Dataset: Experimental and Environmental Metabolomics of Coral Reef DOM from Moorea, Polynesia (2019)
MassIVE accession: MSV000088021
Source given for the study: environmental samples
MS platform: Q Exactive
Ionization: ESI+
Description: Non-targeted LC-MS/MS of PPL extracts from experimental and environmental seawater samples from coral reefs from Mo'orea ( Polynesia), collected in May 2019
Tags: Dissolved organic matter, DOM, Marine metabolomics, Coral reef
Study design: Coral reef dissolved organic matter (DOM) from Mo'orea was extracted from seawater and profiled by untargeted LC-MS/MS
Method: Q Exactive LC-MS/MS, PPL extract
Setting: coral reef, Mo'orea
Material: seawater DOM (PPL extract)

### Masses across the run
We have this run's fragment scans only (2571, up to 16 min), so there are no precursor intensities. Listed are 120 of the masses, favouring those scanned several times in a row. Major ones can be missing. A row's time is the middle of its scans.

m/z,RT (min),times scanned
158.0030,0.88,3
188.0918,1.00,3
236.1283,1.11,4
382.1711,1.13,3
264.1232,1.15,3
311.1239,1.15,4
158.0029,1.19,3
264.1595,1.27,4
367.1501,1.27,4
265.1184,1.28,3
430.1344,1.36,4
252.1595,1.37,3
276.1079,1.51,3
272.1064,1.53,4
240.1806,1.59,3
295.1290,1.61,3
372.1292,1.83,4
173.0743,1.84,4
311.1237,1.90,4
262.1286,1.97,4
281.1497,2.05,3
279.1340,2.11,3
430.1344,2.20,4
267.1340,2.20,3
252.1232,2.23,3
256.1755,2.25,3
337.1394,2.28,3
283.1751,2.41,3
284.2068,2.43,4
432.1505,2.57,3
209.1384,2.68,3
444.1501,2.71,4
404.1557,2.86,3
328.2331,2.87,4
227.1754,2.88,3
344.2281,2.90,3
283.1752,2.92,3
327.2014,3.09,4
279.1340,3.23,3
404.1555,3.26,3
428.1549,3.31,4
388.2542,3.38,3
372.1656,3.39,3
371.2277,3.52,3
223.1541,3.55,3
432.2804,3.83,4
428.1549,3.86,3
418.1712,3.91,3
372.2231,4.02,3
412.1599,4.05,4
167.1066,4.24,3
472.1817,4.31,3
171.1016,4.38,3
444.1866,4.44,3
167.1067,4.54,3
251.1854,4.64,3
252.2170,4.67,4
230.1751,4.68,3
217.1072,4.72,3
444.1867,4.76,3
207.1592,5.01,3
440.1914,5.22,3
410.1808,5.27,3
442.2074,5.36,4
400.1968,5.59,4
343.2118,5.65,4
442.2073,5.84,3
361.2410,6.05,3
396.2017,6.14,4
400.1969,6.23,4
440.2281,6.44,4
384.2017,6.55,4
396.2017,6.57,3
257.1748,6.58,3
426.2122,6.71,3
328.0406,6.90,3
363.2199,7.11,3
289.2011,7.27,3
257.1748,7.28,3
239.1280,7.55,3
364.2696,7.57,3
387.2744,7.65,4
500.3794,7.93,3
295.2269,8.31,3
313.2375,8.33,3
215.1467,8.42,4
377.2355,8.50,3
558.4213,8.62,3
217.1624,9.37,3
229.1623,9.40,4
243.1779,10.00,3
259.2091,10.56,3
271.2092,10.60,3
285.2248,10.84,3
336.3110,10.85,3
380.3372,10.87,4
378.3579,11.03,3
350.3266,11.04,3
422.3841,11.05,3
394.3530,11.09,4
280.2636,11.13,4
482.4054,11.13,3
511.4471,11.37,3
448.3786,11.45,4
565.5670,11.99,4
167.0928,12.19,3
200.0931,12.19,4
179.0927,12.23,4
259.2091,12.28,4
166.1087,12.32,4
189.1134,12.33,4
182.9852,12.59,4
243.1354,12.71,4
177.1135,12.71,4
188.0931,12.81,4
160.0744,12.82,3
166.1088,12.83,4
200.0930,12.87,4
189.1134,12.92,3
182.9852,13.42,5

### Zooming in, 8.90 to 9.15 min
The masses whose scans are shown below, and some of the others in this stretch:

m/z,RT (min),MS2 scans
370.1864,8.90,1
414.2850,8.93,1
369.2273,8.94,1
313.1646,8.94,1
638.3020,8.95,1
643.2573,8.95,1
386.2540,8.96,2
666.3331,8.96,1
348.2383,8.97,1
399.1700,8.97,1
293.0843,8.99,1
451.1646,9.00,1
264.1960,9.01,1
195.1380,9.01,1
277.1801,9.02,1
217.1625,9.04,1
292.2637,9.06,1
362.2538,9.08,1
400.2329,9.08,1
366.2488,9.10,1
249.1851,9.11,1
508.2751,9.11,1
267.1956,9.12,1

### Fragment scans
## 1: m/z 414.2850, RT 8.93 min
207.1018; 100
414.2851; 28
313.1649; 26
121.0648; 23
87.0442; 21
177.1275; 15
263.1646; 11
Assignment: Ion C22H40NO6+, likely [M+NH4]+ of C22H36O6; structure open. Estimated probability 0.75.

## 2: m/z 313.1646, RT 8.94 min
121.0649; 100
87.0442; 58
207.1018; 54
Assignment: Best ion formula, uncertain: C16H25O6+. Estimated probability 0.85.

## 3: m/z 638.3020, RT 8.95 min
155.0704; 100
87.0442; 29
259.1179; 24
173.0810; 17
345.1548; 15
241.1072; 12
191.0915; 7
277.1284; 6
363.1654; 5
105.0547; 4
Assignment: [M+NH4]+ of C28H44O15, probably CC(O)CC(=O)OC(C)CC(=O)OC(C)CC(=O)OC(C)CC(=O)OC(C)CC(=O)OC(C)CC(=O)OC(C)CC(=O)O. Estimated probability 0.75. Likely class: Carboxylic acids and derivatives.
Chance of each structure for C28H44O15 [M+NH4]+:
  CC(O)CC(=O)OC(C)CC(=O)OC(C)CC(=O)OC(C)CC(=O)OC(C)CC(=O)OC(C)CC(=O)OC(C)CC(=O)O (75%)
  something else (25%)

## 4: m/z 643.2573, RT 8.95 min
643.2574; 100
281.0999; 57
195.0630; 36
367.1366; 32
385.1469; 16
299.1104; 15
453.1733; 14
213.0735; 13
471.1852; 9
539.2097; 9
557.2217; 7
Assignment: Comes out with scan 3, and together they fit one molecule, C28H44O15, as [M+NH4]+ there and [M+Na]+ here. [M+Na]+ of C28H44O15, probably CC(O)CC(=O)OC(C)CC(=O)OC(C)CC(=O)OC(C)CC(=O)OC(C)CC(=O)OC(C)CC(=O)OC(C)CC(=O)O. Estimated probability 0.80. Likely class: Carboxylic acids and derivatives.
Chance of each structure for C28H44O15 [M+Na]+:
  CC(O)CC(=O)OC(C)CC(=O)OC(C)CC(=O)OC(C)CC(=O)OC(C)CC(=O)OC(C)CC(=O)OC(C)CC(=O)O (80%)
  something else (20%)

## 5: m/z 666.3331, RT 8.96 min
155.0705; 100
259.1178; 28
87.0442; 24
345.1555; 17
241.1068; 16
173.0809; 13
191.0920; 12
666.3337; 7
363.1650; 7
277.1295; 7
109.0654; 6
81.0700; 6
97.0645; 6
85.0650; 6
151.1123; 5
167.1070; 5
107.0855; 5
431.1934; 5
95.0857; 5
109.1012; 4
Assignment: Fragment formulas: 259.1178 C12H19O6+, 155.0705 C8H11O3+, 87.0442 C4H7O2+. Ion C30H52NO15+, likely [M+NH4]+ of C30H48O15; structure open. Estimated probability 0.97. Likely class: Carboxylic acids and derivatives.
Chance of each structure for C30H48O15 [M+NH4]+:
  CCOC(=O)CC(C)OC(=O)CC(C)OC(=O)CC(C)OC(=O)CC(C)OC(=O)CC(C)OC(=O)CC(C)OC(=O)CC(C)O (in silico) (14%)
  something else (86%)

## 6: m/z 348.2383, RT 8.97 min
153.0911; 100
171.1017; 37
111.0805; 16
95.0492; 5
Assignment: The ion is C17H34NO6+. Estimated probability 0.94.

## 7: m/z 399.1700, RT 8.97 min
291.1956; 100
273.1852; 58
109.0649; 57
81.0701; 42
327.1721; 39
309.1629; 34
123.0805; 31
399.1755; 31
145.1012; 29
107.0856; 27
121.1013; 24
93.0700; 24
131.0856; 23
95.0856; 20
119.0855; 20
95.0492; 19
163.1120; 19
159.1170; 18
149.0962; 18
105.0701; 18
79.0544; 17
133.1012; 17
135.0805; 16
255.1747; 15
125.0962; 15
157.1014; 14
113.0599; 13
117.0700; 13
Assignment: By mass alone: 145.1012 C11H13+, 123.0805 C8H11O+, 109.0649 C7H9O+, 107.0856 C8H11+, 81.0701 C6H9+.

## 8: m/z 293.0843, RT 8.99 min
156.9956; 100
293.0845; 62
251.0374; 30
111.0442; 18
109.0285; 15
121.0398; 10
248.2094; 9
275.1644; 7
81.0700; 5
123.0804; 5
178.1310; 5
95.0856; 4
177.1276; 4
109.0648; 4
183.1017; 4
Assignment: Losses from the precursor: C3H6 to 251.0374. Peaks explained: 251.0374 C12H11O4S+, 156.9956 C6H5O3S+, 123.0804 C8H11O+, 111.0442 C6H7O2+, 109.0285 C6H5O2+, 81.0700 C6H9+. [M+H]+ of C15H16O4S; best candidate, uncertain: 4-((4-Isopropoxyphenyl)sulfonyl)phenol, CC(C)Oc1ccc(S(=O)(=O)c2ccc(O)cc2)cc1. Estimated probability 0.52.
Chance of each structure for C15H16O4S [M+H]+:
  4-((4-Isopropoxyphenyl)sulfonyl)phenol, CC(C)Oc1ccc(S(=O)(=O)c2ccc(O)cc2)cc1 (52%)
  something else (48%)

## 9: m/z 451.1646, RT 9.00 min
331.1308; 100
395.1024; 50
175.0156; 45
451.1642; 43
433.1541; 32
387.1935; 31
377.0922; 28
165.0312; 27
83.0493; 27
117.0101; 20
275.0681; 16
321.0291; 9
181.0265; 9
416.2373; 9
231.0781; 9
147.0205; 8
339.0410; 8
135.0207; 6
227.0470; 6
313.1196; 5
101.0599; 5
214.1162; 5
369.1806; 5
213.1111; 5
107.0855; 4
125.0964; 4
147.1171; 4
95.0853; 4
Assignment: Losses from the precursor: H2O to 433.1541, C4H8 to 395.1024. Best ion formula, uncertain: C19H33O8P2+. Estimated probability 0.61.

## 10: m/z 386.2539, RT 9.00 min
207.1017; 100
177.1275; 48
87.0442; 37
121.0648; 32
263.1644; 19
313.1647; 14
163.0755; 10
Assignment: Peaks explained: 313.1647 C16H25O6+, 207.1017 C12H15O3+, 177.1275 C12H17O+, 163.0755 C10H11O2+, 121.0648 C8H9O+, 87.0442 C4H7O2+. [M+NH4]+ of C20H32O6, probably Cc1cc(CCC(=O)OCCOCCOCCO)cc(C(C)(C)C)c1O. Estimated probability 0.80.
Chance of each structure for C20H32O6 [M+NH4]+:
  Cc1cc(CCC(=O)OCCOCCOCCO)cc(C(C)(C)C)c1O (80%)
  something else (20%)

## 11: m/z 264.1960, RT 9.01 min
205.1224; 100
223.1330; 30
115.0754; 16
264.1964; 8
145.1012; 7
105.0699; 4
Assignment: Peaks explained: 205.1224 C13H17O2+, 145.1012 C11H13+, 115.0754 C6H11O2+, 105.0699 C8H9+. The ion is C16H26NO2+. Estimated probability 0.96.

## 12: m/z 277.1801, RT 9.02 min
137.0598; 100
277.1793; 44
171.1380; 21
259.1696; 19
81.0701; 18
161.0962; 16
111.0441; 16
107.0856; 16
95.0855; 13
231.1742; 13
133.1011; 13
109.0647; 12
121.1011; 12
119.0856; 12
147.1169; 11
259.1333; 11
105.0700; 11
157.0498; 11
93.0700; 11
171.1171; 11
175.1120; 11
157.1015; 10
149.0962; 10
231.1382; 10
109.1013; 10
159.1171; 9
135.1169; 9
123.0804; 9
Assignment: The ion is C17H25O3+. Estimated probability 1.00.

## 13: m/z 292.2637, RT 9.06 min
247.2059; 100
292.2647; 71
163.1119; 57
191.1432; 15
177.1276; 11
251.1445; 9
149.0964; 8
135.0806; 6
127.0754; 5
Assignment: The ion is C19H34NO+. Estimated probability 1.00.

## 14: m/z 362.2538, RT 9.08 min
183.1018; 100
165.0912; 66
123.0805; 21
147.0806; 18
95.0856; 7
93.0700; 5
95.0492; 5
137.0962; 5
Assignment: Ion C18H36NO6+, likely [M+NH4]+ of C18H32O6; structure open. Estimated probability 0.99.

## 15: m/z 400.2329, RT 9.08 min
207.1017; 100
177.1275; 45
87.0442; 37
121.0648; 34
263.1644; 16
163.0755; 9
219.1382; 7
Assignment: Ion C20H34NO7+, likely [M+NH4]+ of C20H30O7; structure open. Estimated probability 0.77.
Chance of each structure for C20H30O7 [M+NH4]+:
  Cc1cc(CCC(=O)OCCOCCOCC(=O)O)cc(C(C)(C)C)c1O (in silico) (10%)
  something else (90%)

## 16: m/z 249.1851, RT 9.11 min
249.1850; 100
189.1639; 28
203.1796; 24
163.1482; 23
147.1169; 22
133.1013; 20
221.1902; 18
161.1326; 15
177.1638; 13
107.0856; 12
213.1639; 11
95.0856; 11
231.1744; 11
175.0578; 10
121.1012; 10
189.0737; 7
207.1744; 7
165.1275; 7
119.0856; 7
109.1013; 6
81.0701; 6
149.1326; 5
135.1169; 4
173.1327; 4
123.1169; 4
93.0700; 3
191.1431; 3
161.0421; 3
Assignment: The ion is C16H25O2+. Estimated probability 1.00.

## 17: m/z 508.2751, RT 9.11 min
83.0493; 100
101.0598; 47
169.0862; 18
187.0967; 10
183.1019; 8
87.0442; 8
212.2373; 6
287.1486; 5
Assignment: Peaks explained: 187.0967 C9H15O4+, 183.1019 C10H15O3+, 169.0862 C9H13O3+, 101.0598 C5H9O2+, 87.0442 C4H7O2+, 83.0493 C5H7O+. Ion C23H42NO11+, likely [M+NH4]+ of C23H38O11; structure open. Estimated probability 0.98. Likely class: Carboxylic acids and derivatives.

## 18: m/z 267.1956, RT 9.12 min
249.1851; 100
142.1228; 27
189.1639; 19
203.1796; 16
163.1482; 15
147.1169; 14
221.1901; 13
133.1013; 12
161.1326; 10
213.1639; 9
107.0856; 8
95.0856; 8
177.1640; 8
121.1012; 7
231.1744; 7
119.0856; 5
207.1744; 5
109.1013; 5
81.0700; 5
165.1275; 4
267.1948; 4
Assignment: Fragment formulas: 249.1851 C16H25O2+, 203.1796 C15H23+, 189.1639 C14H21+. Ion C16H27O3+, likely [M+H]+ of C16H26O3; structure open. Estimated probability 0.96.

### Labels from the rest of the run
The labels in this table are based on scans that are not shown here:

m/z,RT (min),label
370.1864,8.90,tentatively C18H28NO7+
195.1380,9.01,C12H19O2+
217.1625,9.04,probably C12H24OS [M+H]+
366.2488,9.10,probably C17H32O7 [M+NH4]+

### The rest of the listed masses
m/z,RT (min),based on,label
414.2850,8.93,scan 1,probably C22H36O6 [M+NH4]+
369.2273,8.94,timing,"probably [M+H]+ of the molecule that gives 386.2540 (likely Cc1cc(CCC(=O)OCCOCCOCCO)cc(C(C)(C)C)c1O), usually a lab contaminant"
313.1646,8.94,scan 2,tentatively C16H25O6+
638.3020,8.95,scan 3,"likely CC(O)CC(=O)OC(C)CC(=O)OC(C)CC(=O)OC(C)CC(=O)OC(C)CC(=O)OC(C)CC(=O)OC(C)CC(=O)O, C28H44O15 [M+NH4]+, usually a lab contaminant"
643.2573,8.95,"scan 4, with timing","probably [M+Na]+ of the molecule that gives 638.3020 (C28H44O15), usually a lab contaminant"
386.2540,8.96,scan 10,"likely Cc1cc(CCC(=O)OCCOCCOCCO)cc(C(C)(C)C)c1O, C20H32O6 [M+NH4]+, usually a lab contaminant"
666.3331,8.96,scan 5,probably C30H48O15 [M+NH4]+
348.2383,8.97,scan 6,C17H34NO6+
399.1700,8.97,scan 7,unknown
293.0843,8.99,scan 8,"tentatively 4-((4-Isopropoxyphenyl)sulfonyl)phenol, C15H16O4S [M+H]+, usually a lab contaminant"
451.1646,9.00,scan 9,tentatively C19H33O8P2+
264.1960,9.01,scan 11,C16H26NO2+
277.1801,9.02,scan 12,C17H25O3+
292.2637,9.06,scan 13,C19H34NO+
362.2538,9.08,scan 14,probably C18H32O6 [M+NH4]+
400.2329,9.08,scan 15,probably C20H30O7 [M+NH4]+
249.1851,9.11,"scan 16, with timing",probably [M+H-H2O]+ of the molecule that gives 267.1956 (C16H26O3)
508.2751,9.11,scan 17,probably C23H38O11 [M+NH4]+
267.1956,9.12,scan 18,probably C16H26O3 [M+H]+

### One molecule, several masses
- At 8.95 min, 2 masses probably come from one molecule, likely CC(O)CC(=O)OC(C)CC(=O)OC(C)CC(=O)OC(C)CC(=O)OC(C)CC(=O)OC(C)CC(=O)OC(C)CC(=O)O (C28H44O15), usually a lab contaminant: 638.3020 [M+NH4]+ and 643.2573 [M+Na]+.
- At 8.96 min, 2 masses probably come from one molecule, likely Cc1cc(CCC(=O)OCCOCCOCCO)cc(C(C)(C)C)c1O (C20H32O6), usually a lab contaminant: 386.2540 [M+NH4]+ and 369.2273 [M+H]+.
- At 9.12 min, 2 masses probably come from one molecule, C16H26O3: 267.1956 [M+H]+ and 249.1851 [M+H-H2O]+.